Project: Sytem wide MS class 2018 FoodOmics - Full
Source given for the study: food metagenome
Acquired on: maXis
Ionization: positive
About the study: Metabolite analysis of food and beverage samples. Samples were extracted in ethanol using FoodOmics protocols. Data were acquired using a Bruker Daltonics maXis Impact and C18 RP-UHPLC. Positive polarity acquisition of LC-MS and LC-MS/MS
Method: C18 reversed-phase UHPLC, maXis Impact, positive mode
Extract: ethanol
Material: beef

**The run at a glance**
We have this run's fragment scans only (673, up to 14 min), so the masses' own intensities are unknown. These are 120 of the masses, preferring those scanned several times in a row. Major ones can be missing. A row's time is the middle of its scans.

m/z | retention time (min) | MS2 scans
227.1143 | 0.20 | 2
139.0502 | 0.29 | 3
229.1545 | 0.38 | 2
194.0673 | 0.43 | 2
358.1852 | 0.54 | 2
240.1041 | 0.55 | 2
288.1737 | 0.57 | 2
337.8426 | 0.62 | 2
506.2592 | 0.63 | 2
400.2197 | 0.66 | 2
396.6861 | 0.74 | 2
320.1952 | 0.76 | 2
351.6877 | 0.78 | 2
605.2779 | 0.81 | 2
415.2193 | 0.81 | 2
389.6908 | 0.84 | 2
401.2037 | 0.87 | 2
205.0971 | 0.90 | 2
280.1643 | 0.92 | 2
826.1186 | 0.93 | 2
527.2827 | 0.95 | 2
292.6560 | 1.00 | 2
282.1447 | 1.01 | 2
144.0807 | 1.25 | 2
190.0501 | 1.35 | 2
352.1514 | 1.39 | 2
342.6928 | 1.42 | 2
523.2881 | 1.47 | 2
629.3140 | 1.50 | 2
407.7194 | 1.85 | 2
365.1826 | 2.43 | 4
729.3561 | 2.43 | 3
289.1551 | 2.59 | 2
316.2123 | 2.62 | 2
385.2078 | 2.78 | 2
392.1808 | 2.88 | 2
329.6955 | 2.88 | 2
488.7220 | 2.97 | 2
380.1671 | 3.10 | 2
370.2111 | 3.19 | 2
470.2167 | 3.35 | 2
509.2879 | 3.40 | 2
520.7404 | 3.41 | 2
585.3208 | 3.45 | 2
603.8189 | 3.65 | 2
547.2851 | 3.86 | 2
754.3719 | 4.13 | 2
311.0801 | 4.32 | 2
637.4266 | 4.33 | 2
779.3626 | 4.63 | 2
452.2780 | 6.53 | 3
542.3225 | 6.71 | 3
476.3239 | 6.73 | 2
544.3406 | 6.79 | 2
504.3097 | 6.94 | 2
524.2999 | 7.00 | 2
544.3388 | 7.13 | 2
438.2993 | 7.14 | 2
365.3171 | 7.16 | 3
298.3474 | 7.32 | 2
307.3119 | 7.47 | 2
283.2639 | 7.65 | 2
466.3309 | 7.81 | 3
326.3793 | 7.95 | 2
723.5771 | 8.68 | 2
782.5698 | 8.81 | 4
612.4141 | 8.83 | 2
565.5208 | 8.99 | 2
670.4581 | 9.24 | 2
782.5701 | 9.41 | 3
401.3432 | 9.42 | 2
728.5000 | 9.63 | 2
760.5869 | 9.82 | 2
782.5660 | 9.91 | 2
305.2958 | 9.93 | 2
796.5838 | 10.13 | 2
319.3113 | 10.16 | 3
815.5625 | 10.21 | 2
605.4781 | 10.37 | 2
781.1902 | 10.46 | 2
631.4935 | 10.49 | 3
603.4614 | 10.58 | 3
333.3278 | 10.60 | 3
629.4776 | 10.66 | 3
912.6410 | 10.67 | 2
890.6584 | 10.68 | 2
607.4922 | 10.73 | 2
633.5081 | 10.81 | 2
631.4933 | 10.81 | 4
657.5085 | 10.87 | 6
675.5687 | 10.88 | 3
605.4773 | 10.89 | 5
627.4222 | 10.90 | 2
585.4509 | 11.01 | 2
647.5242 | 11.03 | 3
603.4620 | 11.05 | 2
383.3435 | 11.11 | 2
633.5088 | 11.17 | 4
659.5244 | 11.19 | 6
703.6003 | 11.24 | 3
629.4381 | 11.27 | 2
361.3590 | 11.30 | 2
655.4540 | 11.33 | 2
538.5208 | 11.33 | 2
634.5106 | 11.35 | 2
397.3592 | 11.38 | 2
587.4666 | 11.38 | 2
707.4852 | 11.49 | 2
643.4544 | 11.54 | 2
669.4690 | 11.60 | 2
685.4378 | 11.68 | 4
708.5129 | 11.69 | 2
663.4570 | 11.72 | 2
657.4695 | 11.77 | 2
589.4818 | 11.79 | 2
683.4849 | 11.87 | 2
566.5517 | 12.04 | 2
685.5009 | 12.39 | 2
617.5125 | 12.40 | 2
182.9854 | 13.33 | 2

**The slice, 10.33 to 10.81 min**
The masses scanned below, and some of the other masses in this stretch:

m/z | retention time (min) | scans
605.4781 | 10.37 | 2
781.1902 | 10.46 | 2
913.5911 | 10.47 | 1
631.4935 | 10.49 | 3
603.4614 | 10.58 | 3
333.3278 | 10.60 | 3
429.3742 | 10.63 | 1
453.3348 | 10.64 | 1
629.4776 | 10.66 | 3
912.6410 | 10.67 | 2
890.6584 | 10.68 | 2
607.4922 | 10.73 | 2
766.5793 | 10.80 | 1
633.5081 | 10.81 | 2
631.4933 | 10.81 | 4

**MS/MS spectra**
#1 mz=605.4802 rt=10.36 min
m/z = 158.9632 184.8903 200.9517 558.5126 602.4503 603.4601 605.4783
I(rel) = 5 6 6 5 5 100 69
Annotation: Tentative formulas, best first: C37H65O6+ 0.16.

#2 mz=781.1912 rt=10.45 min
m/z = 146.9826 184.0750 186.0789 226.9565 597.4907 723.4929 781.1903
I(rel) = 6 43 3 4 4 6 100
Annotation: Likely siloxane background ion. A better scan would help confirm this.

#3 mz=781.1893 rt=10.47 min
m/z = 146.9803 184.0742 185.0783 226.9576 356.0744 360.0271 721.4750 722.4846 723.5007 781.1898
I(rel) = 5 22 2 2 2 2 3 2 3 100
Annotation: Likely siloxane background ion. A better scan would help confirm this.

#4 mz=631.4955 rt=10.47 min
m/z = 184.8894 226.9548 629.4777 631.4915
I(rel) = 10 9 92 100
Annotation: Tentative composition C37H68NaO6+. A better scan would help confirm this.

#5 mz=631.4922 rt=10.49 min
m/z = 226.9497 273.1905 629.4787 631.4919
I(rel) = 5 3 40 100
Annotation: Composition C37H68NaO6+; not identified further. A better scan would help confirm this.

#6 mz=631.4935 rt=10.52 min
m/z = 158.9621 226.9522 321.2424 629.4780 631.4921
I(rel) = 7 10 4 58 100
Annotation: Composition C37H68NaO6+; not identified further. A better scan would help confirm this.

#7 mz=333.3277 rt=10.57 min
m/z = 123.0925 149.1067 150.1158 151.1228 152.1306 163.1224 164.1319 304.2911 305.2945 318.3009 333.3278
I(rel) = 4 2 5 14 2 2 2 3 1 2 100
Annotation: Tentative composition C22H41N2+.
Annotated peaks:
- 333.3278: C22H41N2+ precursor
- 164.1319: C10H16N2+•
- 163.1224: C10H15N2+
- 151.1228: C9H15N2+
- 150.1158: C9H14N2+•
- 149.1067: C9H13N2+
- 123.0925: C7H11N2+

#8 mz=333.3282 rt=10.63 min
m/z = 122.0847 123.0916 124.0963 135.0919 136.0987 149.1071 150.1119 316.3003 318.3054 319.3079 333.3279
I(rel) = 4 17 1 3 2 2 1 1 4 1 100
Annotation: Composition C22H41N2+; not identified further.
Annotated peaks:
- 333.3279: C22H41N2+ precursor
- 149.1071: C9H13N2+
- 135.0919: C8H11N2+
- 123.0916: C7H11N2+
- 122.0847: C7H10N2+•

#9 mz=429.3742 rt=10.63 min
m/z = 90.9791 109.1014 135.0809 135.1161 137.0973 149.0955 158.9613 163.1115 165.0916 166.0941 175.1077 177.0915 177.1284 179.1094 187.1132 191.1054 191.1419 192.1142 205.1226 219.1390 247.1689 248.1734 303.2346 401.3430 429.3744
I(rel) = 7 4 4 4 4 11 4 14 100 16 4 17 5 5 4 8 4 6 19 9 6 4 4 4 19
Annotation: Composition C29H49O2+; not identified further. Class: Prenol lipids.
Annotated peaks:
- 429.3744: C29H49O2+ precursor
- 247.1689: C16H23O2+
- 219.1390: C14H19O2+
- 205.1226: C13H17O2+
- 177.1284: C12H17O+
- 177.0915: C11H13O2+
- 165.0916: C10H13O2+
- 163.1115: C11H15O+
- 149.0955: C10H13O+
- 135.0809: C9H11O+
Candidates for C29H48O2 [M+H]+, with the chance of each:
- 26% Cc1c(C)c2c(c(C)c1O)CCC(C)(C=CCC(C)CCCC(C)CCCC(C)C)O2
- 74% none of these

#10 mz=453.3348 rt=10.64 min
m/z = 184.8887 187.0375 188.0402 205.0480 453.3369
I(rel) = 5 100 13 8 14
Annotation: Tentative composition C28H46NaO3+.
Annotated peaks:
- 453.3369: C28H46NaO3+ precursor
- 187.0375: C9H8NaO3+
Candidates for C28H46O3 [M+Na]+, with the chance of each:
- 11% Cc1c(O)cc2c(c1C=O)OC(C)(CCCC(C)CCCC(C)CCCC(C)C)CC2
- 10% Cc1cc(O)c(C=O)c2c1OC(C)(CCCC(C)CCCC(C)CCCC(C)C)CC2
- 6% CC(=O)c1c(O)ccc2c1OC(C)(CCCC(C)CCCC(C)CCCC(C)C)CC2
- 4% CC(=O)c1cc2c(cc1O)OC(C)(CCCC(C)CCCC(C)CCCC(C)C)CC2
- 69% none of these

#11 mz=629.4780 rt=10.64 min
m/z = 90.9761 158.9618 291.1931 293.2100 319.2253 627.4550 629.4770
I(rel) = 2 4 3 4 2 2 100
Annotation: Tentative composition C37H66NaO6+. A better scan would help confirm this.

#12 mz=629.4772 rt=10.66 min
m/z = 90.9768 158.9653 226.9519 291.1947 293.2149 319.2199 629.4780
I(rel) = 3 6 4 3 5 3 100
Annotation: Tentative composition C37H66NaO6+. A better scan would help confirm this.

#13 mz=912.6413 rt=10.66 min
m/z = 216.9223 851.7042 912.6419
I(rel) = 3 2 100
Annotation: Tentative composition C48H91NNaO13+. A better scan would help confirm this.

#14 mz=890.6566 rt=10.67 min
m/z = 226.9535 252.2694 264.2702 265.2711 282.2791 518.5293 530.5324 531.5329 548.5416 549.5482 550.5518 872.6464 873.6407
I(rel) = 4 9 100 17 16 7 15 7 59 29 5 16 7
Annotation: C48H92NO13+; most likely C48H91NO13 as [M+H]+. No structure assigned. Class: Sphingolipids.
Annotated peaks:
- 872.6464: C48H90NO12+ (H2O lost)
- 548.5416: C36H70NO2+
- 530.5324: C36H68NO+
- 518.5293: C35H68NO+
- 282.2791: C18H36NO+
- 264.2702: C18H34N+
- 252.2694: C17H34N+

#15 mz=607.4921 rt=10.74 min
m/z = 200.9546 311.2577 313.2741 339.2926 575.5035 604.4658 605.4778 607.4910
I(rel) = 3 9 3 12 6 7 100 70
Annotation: Tentative formulas, best first: C35H68NaO6+ 0.10.

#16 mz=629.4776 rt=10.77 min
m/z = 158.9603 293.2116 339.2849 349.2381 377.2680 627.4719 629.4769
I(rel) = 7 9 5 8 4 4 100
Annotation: Tentative composition C37H66NaO6+.
Annotated peaks:
- 349.2381: C21H33O4+
- 293.2116: C18H29O3+

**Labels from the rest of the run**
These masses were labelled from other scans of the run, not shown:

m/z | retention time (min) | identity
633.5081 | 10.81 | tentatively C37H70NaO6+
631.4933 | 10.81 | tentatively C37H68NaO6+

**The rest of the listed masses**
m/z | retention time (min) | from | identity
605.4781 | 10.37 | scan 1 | unlabelled
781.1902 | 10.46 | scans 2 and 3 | probably a siloxane background ion
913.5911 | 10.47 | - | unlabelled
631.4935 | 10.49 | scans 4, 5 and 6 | tentatively C37H68NaO6+
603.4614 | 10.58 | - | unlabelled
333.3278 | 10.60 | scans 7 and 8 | tentatively C22H41N2+
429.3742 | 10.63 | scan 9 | C29H49O2+
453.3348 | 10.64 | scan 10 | tentatively C28H46NaO3+
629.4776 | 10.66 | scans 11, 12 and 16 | tentatively C37H66NaO6+
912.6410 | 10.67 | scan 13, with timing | probably [M+Na]+ of the molecule that gives 890.6584 (C48H91NO13)
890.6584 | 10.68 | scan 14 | probably C48H91NO13 [M+H]+
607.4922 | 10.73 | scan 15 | unlabelled
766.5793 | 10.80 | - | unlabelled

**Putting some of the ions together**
- At 10.68 min, 2 masses probably come from one molecule, C48H91NO13: 890.6584 [M+H]+ and 912.6410 [M+Na]+.